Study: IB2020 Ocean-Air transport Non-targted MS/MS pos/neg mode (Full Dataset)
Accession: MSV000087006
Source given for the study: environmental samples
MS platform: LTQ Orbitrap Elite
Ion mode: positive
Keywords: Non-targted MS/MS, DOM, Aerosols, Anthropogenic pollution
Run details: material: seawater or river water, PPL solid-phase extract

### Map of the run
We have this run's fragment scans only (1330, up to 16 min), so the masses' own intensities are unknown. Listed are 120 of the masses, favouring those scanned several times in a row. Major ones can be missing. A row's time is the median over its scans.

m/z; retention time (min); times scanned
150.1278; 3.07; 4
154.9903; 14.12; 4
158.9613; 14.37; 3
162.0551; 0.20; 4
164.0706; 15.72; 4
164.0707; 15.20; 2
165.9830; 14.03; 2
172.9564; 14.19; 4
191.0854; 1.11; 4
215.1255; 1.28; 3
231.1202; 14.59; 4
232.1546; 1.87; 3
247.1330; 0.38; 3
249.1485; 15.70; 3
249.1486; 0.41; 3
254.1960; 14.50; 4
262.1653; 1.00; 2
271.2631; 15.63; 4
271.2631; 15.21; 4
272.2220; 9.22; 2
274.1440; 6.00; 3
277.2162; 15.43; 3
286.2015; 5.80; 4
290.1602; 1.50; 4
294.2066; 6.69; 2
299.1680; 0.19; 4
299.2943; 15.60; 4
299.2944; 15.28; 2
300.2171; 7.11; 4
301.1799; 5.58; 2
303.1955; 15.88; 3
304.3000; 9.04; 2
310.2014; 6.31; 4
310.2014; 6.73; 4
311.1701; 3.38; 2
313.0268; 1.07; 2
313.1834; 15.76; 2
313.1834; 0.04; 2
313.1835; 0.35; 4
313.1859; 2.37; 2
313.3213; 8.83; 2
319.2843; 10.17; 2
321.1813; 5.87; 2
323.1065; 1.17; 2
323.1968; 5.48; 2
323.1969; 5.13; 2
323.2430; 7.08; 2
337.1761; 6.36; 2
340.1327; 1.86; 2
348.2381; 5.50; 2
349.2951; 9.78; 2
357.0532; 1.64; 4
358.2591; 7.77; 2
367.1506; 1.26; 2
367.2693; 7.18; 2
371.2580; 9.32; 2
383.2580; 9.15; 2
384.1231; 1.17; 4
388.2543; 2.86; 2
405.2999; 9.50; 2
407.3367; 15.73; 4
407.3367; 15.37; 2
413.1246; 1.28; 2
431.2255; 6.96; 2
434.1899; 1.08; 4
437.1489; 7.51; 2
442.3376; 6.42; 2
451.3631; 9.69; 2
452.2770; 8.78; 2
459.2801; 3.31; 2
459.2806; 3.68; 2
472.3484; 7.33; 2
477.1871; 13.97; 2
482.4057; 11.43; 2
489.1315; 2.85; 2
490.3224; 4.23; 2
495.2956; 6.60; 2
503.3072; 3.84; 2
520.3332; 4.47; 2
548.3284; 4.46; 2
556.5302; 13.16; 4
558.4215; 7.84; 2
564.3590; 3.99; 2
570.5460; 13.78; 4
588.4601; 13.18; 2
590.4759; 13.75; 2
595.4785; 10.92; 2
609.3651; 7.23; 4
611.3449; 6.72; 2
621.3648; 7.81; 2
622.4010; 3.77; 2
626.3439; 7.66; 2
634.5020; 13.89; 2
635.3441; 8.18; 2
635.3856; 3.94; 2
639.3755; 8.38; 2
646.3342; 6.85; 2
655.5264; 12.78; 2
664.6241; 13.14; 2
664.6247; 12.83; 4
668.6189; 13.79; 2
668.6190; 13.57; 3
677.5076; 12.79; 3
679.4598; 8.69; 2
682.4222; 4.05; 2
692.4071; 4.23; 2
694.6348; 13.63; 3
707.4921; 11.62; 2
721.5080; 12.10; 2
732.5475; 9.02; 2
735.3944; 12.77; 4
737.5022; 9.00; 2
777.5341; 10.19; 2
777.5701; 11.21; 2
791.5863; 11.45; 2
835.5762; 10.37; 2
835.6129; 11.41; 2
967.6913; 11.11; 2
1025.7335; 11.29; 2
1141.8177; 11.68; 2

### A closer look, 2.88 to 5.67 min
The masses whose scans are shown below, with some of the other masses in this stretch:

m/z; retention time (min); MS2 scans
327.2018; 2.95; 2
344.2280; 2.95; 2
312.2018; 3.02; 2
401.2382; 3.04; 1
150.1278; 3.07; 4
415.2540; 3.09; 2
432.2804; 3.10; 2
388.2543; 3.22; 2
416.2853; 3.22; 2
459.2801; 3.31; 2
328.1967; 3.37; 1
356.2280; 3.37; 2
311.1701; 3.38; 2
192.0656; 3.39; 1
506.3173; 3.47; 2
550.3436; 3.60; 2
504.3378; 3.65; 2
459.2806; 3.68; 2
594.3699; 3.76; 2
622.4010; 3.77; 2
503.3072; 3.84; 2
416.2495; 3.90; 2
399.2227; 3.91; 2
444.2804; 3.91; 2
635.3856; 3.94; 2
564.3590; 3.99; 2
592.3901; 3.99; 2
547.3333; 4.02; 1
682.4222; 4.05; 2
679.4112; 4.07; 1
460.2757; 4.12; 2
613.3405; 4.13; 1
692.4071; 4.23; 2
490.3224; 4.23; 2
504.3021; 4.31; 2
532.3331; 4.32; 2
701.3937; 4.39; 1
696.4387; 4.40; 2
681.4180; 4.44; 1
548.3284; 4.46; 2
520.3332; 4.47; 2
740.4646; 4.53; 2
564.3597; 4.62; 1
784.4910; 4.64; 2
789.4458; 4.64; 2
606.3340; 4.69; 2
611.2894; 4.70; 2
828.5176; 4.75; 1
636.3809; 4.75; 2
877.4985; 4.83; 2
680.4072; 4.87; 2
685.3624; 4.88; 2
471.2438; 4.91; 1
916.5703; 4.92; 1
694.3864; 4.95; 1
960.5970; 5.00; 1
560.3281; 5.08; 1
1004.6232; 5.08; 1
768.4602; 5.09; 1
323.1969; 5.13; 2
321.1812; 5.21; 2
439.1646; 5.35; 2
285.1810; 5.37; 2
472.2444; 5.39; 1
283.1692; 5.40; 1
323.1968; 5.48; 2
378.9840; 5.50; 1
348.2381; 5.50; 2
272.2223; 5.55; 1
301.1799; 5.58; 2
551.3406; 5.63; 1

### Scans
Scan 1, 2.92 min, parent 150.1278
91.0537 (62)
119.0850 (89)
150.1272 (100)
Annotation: Ion formula C10H16N+; adduct and structure open. Likely class: Benzene and substituted derivatives.
Fragment ions:
- 91.0537 C7H7+
- 119.0850 C9H11+
- 150.1272 C10H16N+ (precursor)

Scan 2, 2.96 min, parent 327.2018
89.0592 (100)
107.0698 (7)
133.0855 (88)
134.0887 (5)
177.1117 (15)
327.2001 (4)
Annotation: Ion formula C14H31O8+; adduct and structure open. Likely class: Organooxygen compounds.
Fragment ions:
- 89.0592 C4H9O2+
- 107.0698 C4H11O3+
- 133.0855 C6H13O3+
- 177.1117 C8H17O4+
- 327.2001 C14H31O8+ (precursor)

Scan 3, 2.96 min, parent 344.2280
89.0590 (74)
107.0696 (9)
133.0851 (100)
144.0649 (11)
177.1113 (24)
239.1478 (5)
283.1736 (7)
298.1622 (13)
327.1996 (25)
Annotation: [M+NH4]+ of C14H30O8: heptaethylene glycol, OCCOCCOCCOCCOCCOCCOCCO. Likely class: Organooxygen compounds.
Fragment ions:
- 89.0590 C4H9O2+ (piece *CCOCCO)
- 107.0696 C4H11O3+ (piece *OCCOCCO)
- 133.0851 C6H13O3+ (piece *CCOCCOCCO)
- 177.1113 C8H17O4+ (piece *CCOCCOCCOCCO)
- 239.1478 C10H23O6+ (piece *OCCOCCOCCOCCOCCO)
- 283.1736 C12H27O7+ (piece *OCCOCCOCCOCCOCCOCCO)
- 327.1996 C14H31O8+
Chance of each structure for C14H30O8 [M+NH4]+:
- heptaethylene glycol, OCCOCCOCCOCCOCCOCCOCCO, p=93%
- something else, p=7%

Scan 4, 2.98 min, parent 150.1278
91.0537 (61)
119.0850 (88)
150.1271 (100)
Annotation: Ion formula C10H16N+; adduct and structure open. Likely class: Benzene and substituted derivatives.
Fragment ions:
- 91.0537 C7H7+
- 119.0850 C9H11+
- 150.1271 C10H16N+ (precursor)

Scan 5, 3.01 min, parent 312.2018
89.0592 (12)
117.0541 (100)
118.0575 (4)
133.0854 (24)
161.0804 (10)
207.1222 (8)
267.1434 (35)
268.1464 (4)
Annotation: C13H30NO7+; most likely C13H26O7 as [M+NH4]+. No structure assigned.
Fragment ions:
- 89.0592 C4H9O2+
- 117.0541 C5H9O3+
- 133.0854 C6H13O3+
- 161.0804 C7H13O4+
- 207.1222 C9H19O5+
- 267.1434 C11H23O7+
Chance of each structure for C13H26O7 [M+NH4]+:
- CCOCCOCCOCCOCCOCC(=O)OC, p=8%
- CCOC(=O)CCOCCOCCOCCOCCO, p=7%
- something else, p=85%

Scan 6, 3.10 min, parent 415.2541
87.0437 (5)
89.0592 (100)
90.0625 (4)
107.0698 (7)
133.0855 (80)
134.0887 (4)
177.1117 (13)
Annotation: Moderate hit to Nonaethylene glycol, OCCOCCOCCOCCOCCOCCOCCOCCOCCO; C18H38O10 as [M+H]+. The formula is firmer than the structure. Class: Organooxygen compounds.
Fragment ions:
- 87.0437 C4H7O2+
- 89.0592 C4H9O2+
- 107.0698 C4H11O3+
- 133.0855 C6H13O3+
- 177.1117 C8H17O4+

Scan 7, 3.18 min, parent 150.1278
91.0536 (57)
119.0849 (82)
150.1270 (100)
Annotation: Ion formula C10H16N+; adduct and structure open. Likely class: Benzene and substituted derivatives.
Fragment ions:
- 91.0536 C7H7+
- 119.0849 C9H11+
- 150.1270 C10H16N+ (precursor)

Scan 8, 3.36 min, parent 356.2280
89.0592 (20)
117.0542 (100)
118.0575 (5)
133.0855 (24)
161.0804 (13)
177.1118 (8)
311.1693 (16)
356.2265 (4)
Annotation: C15H34NO8+; most likely C15H30O8 as [M+NH4]+. No structure assigned.
Fragment ions:
- 89.0592 C4H9O2+
- 117.0542 C5H9O3+
- 133.0855 C6H13O3+
- 161.0804 C7H13O4+
- 177.1118 C8H17O4+
- 311.1693 C13H27O8+
- 356.2265 C15H34NO8+ (precursor)

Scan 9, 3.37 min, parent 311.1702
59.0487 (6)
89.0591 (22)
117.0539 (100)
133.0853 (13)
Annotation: Ion formula C13H27O8+; adduct and structure open. Likely class: Carboxylic acids and derivatives.
Fragment ions:
- 59.0487 C3H7O+
- 89.0591 C4H9O2+
- 117.0539 C5H9O3+
- 133.0853 C6H13O3+

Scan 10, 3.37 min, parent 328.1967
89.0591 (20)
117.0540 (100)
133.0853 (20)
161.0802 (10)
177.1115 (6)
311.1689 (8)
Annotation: [M+NH4]+ of C13H26O8, probably COC(=O)COCCOCCOCCOCCOCCO. Likely class: Carboxylic acids and derivatives.
Fragment ions:
- 89.0591 C4H9O2+ (piece *CCOCCO)
- 117.0540 C5H9O3+
- 133.0853 C6H13O3+ (piece *CCOCCOCCO)
- 161.0802 C7H13O4+
- 177.1115 C8H17O4+ (piece *CCOCCOCCOCCO)
- 311.1689 C13H27O8+
Chance of each structure for C13H26O8 [M+NH4]+:
- COC(=O)COCCOCCOCCOCCOCCO, p=73%
- something else, p=27%

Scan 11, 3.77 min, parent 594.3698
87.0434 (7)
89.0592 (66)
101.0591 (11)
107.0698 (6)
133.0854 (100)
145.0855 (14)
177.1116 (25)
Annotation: C25H56NO14+; most likely C25H52O14 as [M+NH4]+. No structure assigned. Likely class: Glycerolipids.
Fragment ions:
- 87.0434 C4H7O2+
- 89.0592 C4H9O2+
- 101.0591 C5H9O2+
- 107.0698 C4H11O3+
- 133.0854 C6H13O3+
- 145.0855 C7H13O3+
- 177.1116 C8H17O4+
Chance of each structure for C25H52O14 [M+NH4]+:
- OCCOCCOCCOCCOCCOCCOCC(O)COCCOCCOCCOCCOCCO (in silico), p=7%
- OCCOCCOCCOCCOCCOCCOCCOCCOCCOCCOCCOCC(O)CO (in silico), p=5%
- COC(O)COCCOCCOCCOCCOCCOCCOCCOCCOCCOCCOCCO, p=4%
- OCCOCCOCCOCCOCCOCCOCCOCC(O)COCCOCCOCCOCCO (in silico), p=3%
- something else, p=81%

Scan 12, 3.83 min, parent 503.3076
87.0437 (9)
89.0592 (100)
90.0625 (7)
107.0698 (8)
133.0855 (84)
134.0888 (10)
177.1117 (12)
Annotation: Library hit: undecaethylene glycol; C22H46O12; [M+H]+; OCCOCCOCCOCCOCCOCCOCCOCCOCCOCCOCCO. Compound class: Organic oxygen compounds > Organooxygen compounds.
Fragment ions:
- 87.0437 C4H7O2+
- 89.0592 C4H9O2+ (piece *CCOCCO)
- 107.0698 C4H11O3+ (piece *OCCOCCO)
- 133.0855 C6H13O3+ (piece *CCOCCOCCO)
- 177.1117 C8H17O4+ (piece *CCOCCOCCOCCO)

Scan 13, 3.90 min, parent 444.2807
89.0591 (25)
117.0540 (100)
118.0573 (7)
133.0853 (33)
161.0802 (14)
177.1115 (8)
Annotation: C19H42NO10+; most likely C19H38O10 as [M+NH4]+. No structure assigned. Likely class: Carboxylic acids and derivatives.
Fragment ions:
- 89.0591 C4H9O2+
- 117.0540 C5H9O3+
- 133.0853 C6H13O3+
- 161.0802 C7H13O4+
- 177.1115 C8H17O4+

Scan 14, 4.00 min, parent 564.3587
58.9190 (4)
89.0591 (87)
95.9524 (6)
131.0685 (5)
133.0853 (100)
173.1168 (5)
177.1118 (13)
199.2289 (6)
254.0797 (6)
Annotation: [M+NH4]+ of C24H50O13: dodecaethylene glycol, OCCOCCOCCOCCOCCOCCOCCOCCOCCOCCOCCOCCO. Likely class: Organooxygen compounds.
Fragment ions:
- 89.0591 C4H9O2+ (piece *CCOCCO)
- 133.0853 C6H13O3+ (piece *CCOCCOCCO)
- 173.1168 C9H17O3+
- 177.1118 C8H17O4+ (piece *CCOCCOCCOCCO)
Chance of each structure for C24H50O13 [M+NH4]+:
- dodecaethylene glycol, OCCOCCOCCOCCOCCOCCOCCOCCOCCOCCOCCOCCO, p=95%
- something else, p=5%

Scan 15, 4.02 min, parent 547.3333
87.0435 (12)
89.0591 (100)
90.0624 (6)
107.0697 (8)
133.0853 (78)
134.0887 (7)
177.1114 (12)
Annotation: Elutes with scan 14, and the two masses fit one molecule, C24H50O13, as [M+NH4]+ there and [M+H]+ here. [M+H]+ of C24H50O13, probably dodecaethylene glycol, OCCOCCOCCOCCOCCOCCOCCOCCOCCOCCOCCOCCO. Likely class: Organooxygen compounds.
Fragment ions:
- 87.0435 C4H7O2+
- 89.0591 C4H9O2+ (piece *CCOCCO)
- 107.0697 C4H11O3+ (piece *OCCOCCO)
- 133.0853 C6H13O3+ (piece *CCOCCOCCO)
- 177.1114 C8H17O4+ (piece *CCOCCOCCOCCO)
Chance of each structure for C24H50O13 [M+H]+:
- dodecaethylene glycol, OCCOCCOCCOCCOCCOCCOCCOCCOCCOCCOCCOCCO, p=84%
- something else, p=16%

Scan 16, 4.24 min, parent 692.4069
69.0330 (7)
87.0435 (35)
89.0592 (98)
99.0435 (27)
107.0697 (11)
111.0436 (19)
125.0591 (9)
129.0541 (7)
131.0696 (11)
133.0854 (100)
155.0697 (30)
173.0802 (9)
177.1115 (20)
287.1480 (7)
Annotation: C30H62NO16+; most likely C30H58O16 as [M+NH4]+. No structure assigned.
Fragment ions:
- 69.0330 C4H5O+
- 87.0435 C4H7O2+
- 89.0592 C4H9O2+
- 99.0435 C5H7O2+
- 107.0697 C4H11O3+
- 111.0436 C6H7O2+
- 125.0591 C7H9O2+
- 129.0541 C6H9O3+
- 131.0696 C6H11O3+
- 133.0854 C6H13O3+
- 155.0697 C8H11O3+
- 173.0802 C8H13O4+
- 177.1115 C8H17O4+
- 287.1480 C14H23O6+

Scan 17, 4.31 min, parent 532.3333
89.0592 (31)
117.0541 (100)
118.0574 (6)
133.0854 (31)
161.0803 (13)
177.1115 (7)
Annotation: C23H50NO12+; most likely C23H46O12 as [M+NH4]+. No structure assigned. Likely class: Carboxylic acids and derivatives.
Fragment ions:
- 89.0592 C4H9O2+
- 117.0541 C5H9O3+
- 133.0854 C6H13O3+
- 161.0803 C7H13O4+
- 177.1115 C8H17O4+

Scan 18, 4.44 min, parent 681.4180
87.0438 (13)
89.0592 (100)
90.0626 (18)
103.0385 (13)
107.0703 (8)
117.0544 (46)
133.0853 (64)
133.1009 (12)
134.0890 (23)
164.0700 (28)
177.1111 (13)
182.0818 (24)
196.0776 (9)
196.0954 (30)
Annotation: Tentatively HO-PEG15-OH, OCCOCCOCCOCCOCCOCCOCCOCCOCCOCCOCCOCCOCCOCCOCCO (C30H62O16, [M+H]+). What was isolated is the M+2 isotope of that ion.

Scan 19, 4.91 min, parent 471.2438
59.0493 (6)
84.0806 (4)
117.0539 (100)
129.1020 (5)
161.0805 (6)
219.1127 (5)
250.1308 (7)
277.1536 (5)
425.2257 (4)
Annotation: C20H39O12+; most likely C20H38O12 as [M+H]+. No structure assigned. Likely class: Carboxylic acids and derivatives.
Fragment ions:
- 59.0493 C3H7O+
- 117.0539 C5H9O3+
- 161.0805 C7H13O4+

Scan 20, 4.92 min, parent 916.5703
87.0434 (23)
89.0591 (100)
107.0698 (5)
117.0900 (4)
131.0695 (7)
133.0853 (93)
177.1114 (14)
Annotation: [M+NH4]+ of C40H82O21, probably OCCOCCOCCOCCOCCOCCOCCOCCOCCOCCOCCOCCOCCOCCOCCOCCOCCOCCOCCOCCO. Likely class: Organooxygen compounds.
Fragment ions:
- 87.0434 C4H7O2+
- 89.0591 C4H9O2+ (piece *CCOCCO)
- 107.0698 C4H11O3+ (piece *OCCOCCO)
- 117.0900 C6H13O2+
- 131.0695 C6H11O3+
- 133.0853 C6H13O3+ (piece *CCOCCOCCO)
- 177.1114 C8H17O4+ (piece *CCOCCOCCOCCO)
Chance of each structure for C40H82O21 [M+NH4]+:
- OCCOCCOCCOCCOCCOCCOCCOCCOCCOCCOCCOCCOCCOCCOCCOCCOCCOCCOCCOCCO, p=77%
- something else, p=23%

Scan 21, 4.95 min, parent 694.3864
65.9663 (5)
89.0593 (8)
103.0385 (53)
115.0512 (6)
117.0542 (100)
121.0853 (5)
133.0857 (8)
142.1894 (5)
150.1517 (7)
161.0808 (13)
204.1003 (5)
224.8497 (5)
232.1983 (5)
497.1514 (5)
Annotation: Tentatively COC(=O)COCCOCCOCCOCCOCCOCCOCCOCCOCCOCCOCCOCCOCC(=O)O (C29H56O17, [M+NH4]+). Likely class: Carboxylic acids and derivatives.
Fragment ions:
- 89.0593 C4H9O2+
- 103.0385 C4H7O3+
- 117.0542 C5H9O3+
- 121.0853 C5H13O3+
- 133.0857 C6H13O3+
- 161.0808 C7H13O4+
- 204.1003 C12H14NO2+
Chance of each structure for C29H56O17 [M+NH4]+:
- COC(=O)COCCOCCOCCOCCOCCOCCOCCOCCOCCOCCOCCOCCOCC(=O)O, p=58%
- something else, p=42%

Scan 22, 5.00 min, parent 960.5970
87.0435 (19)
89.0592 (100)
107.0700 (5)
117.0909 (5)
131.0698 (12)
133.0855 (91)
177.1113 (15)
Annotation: [M+NH4]+ of C42H86O22, probably OCCOCCOCCOCCOCCOCCOCCOCCOCCOCCOCCOCCOCCOCCOCCOCCOCCOCCOCCOCCOCCO. Likely class: Organooxygen compounds.
Fragment ions:
- 87.0435 C4H7O2+
- 89.0592 C4H9O2+ (piece *CCOCCO)
- 107.0700 C4H11O3+ (piece *OCCOCCO)
- 117.0909 C6H13O2+
- 131.0698 C6H11O3+
- 133.0855 C6H13O3+ (piece *CCOCCOCCO)
- 177.1113 C8H17O4+ (piece *CCOCCOCCOCCO)
Chance of each structure for C42H86O22 [M+NH4]+:
- OCCOCCOCCOCCOCCOCCOCCOCCOCCOCCOCCOCCOCCOCCOCCOCCOCCOCCOCCOCCOCCO, p=77%
- something else, p=23%

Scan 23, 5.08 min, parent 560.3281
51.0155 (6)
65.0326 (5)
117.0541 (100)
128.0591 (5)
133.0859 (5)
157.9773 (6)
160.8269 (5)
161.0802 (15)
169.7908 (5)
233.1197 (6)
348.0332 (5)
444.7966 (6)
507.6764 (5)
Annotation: C24H50NO13+; most likely C24H46O13 as [M+NH4]+. No structure assigned. A better scan would help confirm this.
Fragment ions:
- 117.0541 C5H9O3+
- 133.0859 C6H13O3+
- 161.0802 C7H13O4+
Chance of each structure for C24H46O13 [M+NH4]+:
- CCOC(=O)CCOCCOCCOCCOCCOCCOCCOCCOCCOCC(=O)OC, p=9%
- COC(=O)CCCOCCOCCOCCOCCOCCOCCOCCOCCOCC(=O)OC (in silico), p=4%
- COC(=O)COCCOCCOCCOCCOCCOCCOCCOCCOCCOCC(C)=O (in silico), p=3%
- something else, p=84%

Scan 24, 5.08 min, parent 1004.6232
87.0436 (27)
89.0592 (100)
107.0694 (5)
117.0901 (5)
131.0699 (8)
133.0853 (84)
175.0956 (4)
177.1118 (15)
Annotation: [M+NH4]+ of C44H90O23, probably OCCOCCOCCOCCOCCOCCOCCOCCOCCOCCOCCOCCOCCOCCOCCOCCOCCOCCOCCOCCOCCOCCO. Likely class: Organooxygen compounds.
Fragment ions:
- 87.0436 C4H7O2+
- 89.0592 C4H9O2+ (piece *CCOCCO)
- 107.0694 C4H11O3+ (piece *OCCOCCO)
- 117.0901 C6H13O2+
- 131.0699 C6H11O3+
- 133.0853 C6H13O3+ (piece *CCOCCOCCO)
- 175.0956 C8H15O4+
- 177.1118 C8H17O4+ (piece *CCOCCOCCOCCO)
Chance of each structure for C44H90O23 [M+NH4]+:
- OCCOCCOCCOCCOCCOCCOCCOCCOCCOCCOCCOCCOCCOCCOCCOCCOCCOCCOCCOCCOCCOCCO, p=75%
- something else, p=25%

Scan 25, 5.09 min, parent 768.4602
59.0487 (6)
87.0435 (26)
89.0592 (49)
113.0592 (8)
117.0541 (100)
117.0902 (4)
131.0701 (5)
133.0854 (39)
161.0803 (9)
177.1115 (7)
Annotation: Tentatively COC(=O)COCCOCCOCCOCCOCCOCCOCCOCCOCCOCCOCCOCCOCCOCCOCCO (C33H66O18, [M+NH4]+). Likely class: Carboxylic acids and derivatives.
Fragment ions:
- 59.0487 C3H7O+
- 87.0435 C4H7O2+
- 89.0592 C4H9O2+
- 113.0592 C6H9O2+
- 117.0541 C5H9O3+
- 117.0902 C6H13O2+
- 131.0701 C6H11O3+
- 133.0854 C6H13O3+
- 161.0803 C7H13O4+
- 177.1115 C8H17O4+
Chance of each structure for C33H66O18 [M+NH4]+:
- COC(=O)COCCOCCOCCOCCOCCOCCOCCOCCOCCOCCOCCOCCOCCOCCOCCO, p=52%
- O=C(O)CCOCCOCCOCCOCCOCCOCCOCCOCCOCCOCCOCCOCCOCCOCCOCCO, p=9%
- something else, p=39%

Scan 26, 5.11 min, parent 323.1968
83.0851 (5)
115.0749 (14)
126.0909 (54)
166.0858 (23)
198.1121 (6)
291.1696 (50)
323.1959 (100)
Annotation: C17H27N2O4+; most likely C17H26N2O4 as [M+H]+. No structure assigned.
Fragment ions:
- 83.0851 C6H11+
- 115.0749 C6H11O2+
- 126.0909 C7H12NO+
- 166.0858 C9H12NO2+
- 198.1121 C10H16NO3+
- 291.1696 C16H23N2O3+
- 323.1959 C17H27N2O4+ (precursor)

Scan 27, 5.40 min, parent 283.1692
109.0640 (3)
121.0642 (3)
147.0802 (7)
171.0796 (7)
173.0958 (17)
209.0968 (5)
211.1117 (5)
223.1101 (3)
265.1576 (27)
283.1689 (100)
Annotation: Ion formula C19H23O2+; adduct and structure open. Likely class: Steroids and steroid derivatives.
Fragment ions:
- 109.0640 C7H9O+
- 121.0642 C8H9O+
- 147.0802 C10H11O+
- 171.0796 C12H11O+
- 173.0958 C12H13O+
- 211.1117 C15H15O+
- 223.1101 C16H15O+
- 265.1576 C19H21O+
- 283.1689 C19H23O2+ (precursor)
Chance of each structure for C19H22O2 [M+H]+:
- CC12C=CC(=O)C=C1CCC1=C2CCC2(C)C(=O)CCC12, p=27%
- 3-Hydroxy-1-methylestra-1,3,5(10),6-tetraen-17-one, Cc1cc(O)cc2c1C1CCC3(C)C(=O)CCC3C1C=C2, p=4%
- something else, p=69%

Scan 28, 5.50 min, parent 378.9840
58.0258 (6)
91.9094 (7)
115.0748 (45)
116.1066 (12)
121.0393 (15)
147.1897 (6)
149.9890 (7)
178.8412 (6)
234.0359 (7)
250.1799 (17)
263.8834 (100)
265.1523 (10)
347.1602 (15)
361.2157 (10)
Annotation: By mass alone: 116.1066 C6H14NO+, 115.0748 C6H11O2+. Ranked ion formulas (unconfirmed): C16H13BrClN2O2+ 0.10. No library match.

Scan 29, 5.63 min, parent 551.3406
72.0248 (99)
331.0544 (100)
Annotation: Ion formula C25H52NaO11+; adduct and structure open. Another ion of the same compound would help confirm this.

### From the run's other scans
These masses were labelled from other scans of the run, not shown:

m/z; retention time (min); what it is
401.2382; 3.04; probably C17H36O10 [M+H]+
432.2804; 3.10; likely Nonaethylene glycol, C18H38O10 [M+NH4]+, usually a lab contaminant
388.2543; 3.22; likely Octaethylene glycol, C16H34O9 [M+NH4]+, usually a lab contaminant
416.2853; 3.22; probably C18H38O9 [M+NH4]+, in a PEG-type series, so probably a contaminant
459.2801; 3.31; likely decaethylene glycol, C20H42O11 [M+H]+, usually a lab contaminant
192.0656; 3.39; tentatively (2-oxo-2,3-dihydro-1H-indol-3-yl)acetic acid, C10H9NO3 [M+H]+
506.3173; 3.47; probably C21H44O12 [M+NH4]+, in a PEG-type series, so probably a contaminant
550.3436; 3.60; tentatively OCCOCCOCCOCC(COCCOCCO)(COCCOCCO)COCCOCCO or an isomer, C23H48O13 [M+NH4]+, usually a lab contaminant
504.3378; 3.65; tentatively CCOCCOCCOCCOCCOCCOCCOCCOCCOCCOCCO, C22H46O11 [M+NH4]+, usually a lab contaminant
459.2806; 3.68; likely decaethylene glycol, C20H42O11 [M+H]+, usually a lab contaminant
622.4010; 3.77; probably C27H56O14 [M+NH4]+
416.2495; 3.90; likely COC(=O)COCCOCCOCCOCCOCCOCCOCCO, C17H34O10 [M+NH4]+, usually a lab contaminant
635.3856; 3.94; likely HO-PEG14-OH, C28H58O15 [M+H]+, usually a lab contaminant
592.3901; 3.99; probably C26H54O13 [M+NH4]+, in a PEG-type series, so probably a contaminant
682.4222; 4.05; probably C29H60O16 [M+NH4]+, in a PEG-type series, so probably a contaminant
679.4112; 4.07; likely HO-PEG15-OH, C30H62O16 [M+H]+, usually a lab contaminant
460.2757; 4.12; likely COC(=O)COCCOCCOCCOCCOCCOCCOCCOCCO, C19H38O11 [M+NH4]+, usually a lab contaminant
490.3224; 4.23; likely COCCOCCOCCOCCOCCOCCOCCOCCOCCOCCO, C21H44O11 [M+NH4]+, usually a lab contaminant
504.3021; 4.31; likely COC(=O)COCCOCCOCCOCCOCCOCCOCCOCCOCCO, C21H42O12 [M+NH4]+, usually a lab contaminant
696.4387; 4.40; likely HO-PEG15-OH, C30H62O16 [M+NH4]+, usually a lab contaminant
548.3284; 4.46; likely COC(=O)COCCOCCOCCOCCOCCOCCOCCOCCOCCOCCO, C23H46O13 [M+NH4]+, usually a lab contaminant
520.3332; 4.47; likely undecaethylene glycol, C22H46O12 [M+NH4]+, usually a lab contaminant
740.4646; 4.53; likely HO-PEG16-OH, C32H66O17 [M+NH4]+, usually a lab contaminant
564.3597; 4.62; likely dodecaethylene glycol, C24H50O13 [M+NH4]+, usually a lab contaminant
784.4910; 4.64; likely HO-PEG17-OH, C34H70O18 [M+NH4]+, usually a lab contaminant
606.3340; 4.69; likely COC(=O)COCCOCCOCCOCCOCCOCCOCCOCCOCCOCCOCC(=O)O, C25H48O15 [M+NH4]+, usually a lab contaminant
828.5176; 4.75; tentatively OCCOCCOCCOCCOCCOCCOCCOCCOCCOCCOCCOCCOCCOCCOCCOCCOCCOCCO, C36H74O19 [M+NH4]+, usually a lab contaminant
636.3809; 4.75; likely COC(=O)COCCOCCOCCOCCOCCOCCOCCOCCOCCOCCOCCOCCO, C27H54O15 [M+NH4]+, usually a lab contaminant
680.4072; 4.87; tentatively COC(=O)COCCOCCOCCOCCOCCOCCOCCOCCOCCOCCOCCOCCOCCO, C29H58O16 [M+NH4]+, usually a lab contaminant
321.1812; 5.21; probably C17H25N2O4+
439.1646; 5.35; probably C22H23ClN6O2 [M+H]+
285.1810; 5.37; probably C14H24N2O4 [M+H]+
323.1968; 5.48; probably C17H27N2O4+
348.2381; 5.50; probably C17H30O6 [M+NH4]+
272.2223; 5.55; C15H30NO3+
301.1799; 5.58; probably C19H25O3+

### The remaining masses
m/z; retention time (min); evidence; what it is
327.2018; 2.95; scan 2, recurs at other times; C14H31O8+ (perhaps background, or a peak's tail)
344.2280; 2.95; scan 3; heptaethylene glycol, C14H30O8 [M+NH4]+, usually a lab contaminant
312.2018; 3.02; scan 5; probably C13H26O7 [M+NH4]+
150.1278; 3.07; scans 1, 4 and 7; C10H16N+
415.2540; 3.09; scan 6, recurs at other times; tentatively Nonaethylene glycol or an isomer, C18H38O10 [M+H]+, usually a lab contaminant (perhaps background, or a peak's tail)
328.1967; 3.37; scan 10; likely COC(=O)COCCOCCOCCOCCOCCO, C13H26O8 [M+NH4]+, usually a lab contaminant
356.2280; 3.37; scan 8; probably C15H30O8 [M+NH4]+
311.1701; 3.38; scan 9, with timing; probably [M+H]+ of the molecule that gives 328.1967 (likely COC(=O)COCCOCCOCCOCCOCCO), usually a lab contaminant
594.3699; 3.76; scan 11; probably C25H52O14 [M+NH4]+, in a PEG-type series, so probably a contaminant
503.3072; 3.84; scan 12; putatively undecaethylene glycol, C22H46O12 [M+H]+, usually a lab contaminant
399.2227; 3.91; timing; probably [M+H]+ of the molecule that gives 416.2495 (likely COC(=O)COCCOCCOCCOCCOCCOCCOCCO), usually a lab contaminant
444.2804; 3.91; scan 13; probably C19H38O10 [M+NH4]+
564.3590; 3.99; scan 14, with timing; probably [M+NH4]+ of the molecule that gives 547.3333 (likely dodecaethylene glycol), usually a lab contaminant
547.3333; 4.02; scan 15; likely dodecaethylene glycol, C24H50O13 [M+H]+, usually a lab contaminant
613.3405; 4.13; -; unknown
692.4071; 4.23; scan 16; probably C30H58O16 [M+NH4]+
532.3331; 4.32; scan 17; probably C23H46O12 [M+NH4]+
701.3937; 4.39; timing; probably [M+Na]+ of the molecule that gives 696.4387 (likely HO-PEG15-OH), usually a lab contaminant
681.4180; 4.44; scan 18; perhaps an isotope peak of C30H63O16+
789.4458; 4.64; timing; probably [M+Na]+ of the molecule that gives 784.4910 (likely HO-PEG17-OH), usually a lab contaminant
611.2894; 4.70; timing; probably [M+Na]+ of the molecule that gives 606.3340 (C25H48O15), usually a lab contaminant
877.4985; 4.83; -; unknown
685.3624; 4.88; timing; probably [M+Na]+ of the molecule that gives 680.4072 (C29H58O16), usually a lab contaminant
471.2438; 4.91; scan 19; probably C20H38O12 [M+H]+
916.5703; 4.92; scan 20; likely OCCOCCOCCOCCOCCOCCOCCOCCOCCOCCOCCOCCOCCOCCOCCOCCOCCOCCOCCOCCO, C40H82O21 [M+NH4]+, usually a lab contaminant
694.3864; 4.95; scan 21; tentatively COC(=O)COCCOCCOCCOCCOCCOCCOCCOCCOCCOCCOCCOCCOCC(=O)O, C29H56O17 [M+NH4]+, usually a lab contaminant
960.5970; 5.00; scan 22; likely OCCOCCOCCOCCOCCOCCOCCOCCOCCOCCOCCOCCOCCOCCOCCOCCOCCOCCOCCOCCOCCO, C42H86O22 [M+NH4]+, usually a lab contaminant
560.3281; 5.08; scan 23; probably C24H46O13 [M+NH4]+
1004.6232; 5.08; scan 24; likely OCCOCCOCCOCCOCCOCCOCCOCCOCCOCCOCCOCCOCCOCCOCCOCCOCCOCCOCCOCCOCCOCCO, C44H90O23 [M+NH4]+, usually a lab contaminant
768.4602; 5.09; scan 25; tentatively COC(=O)COCCOCCOCCOCCOCCOCCOCCOCCOCCOCCOCCOCCOCCOCCOCCO, C33H66O18 [M+NH4]+, usually a lab contaminant
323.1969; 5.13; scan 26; probably C17H26N2O4 [M+H]+
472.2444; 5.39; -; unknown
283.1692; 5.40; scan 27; C19H23O2+
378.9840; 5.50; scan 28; unknown
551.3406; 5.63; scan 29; probably C25H52NaO11+

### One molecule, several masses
- At 3.37 min, 2 masses probably come from one molecule, likely COC(=O)COCCOCCOCCOCCOCCO (C13H26O8), usually a lab contaminant: 328.1967 [M+NH4]+ and 311.1701 [M+H]+.
- At 3.90 min, 2 masses probably come from one molecule, likely COC(=O)COCCOCCOCCOCCOCCOCCOCCO (C17H34O10), usually a lab contaminant: 416.2495 [M+NH4]+ and 399.2227 [M+H]+.
- At 4.02 min, 2 masses probably come from one molecule, likely dodecaethylene glycol (C24H50O13), usually a lab contaminant: 547.3333 [M+H]+ and 564.3590 [M+NH4]+.
- At 4.40 min, 2 masses probably come from one molecule, likely HO-PEG15-OH (C30H62O16), usually a lab contaminant: 696.4387 [M+NH4]+ and 701.3937 [M+Na]+.
- At 4.64 min, 2 masses probably come from one molecule, likely HO-PEG17-OH (C34H70O18), usually a lab contaminant: 784.4910 [M+NH4]+ and 789.4458 [M+Na]+.
- At 4.69 min, 2 masses probably come from one molecule, likely COC(=O)COCCOCCOCCOCCOCCOCCOCCOCCOCCOCCOCC(=O)O (C25H48O15), usually a lab contaminant: 606.3340 [M+NH4]+ and 611.2894 [M+Na]+.
- At 4.87 min, 2 masses probably come from one molecule, tentatively COC(=O)COCCOCCOCCOCCOCCOCCOCCOCCOCCOCCOCCOCCOCCO (C29H58O16), usually a lab contaminant: 680.4072 [M+NH4]+ and 685.3624 [M+Na]+.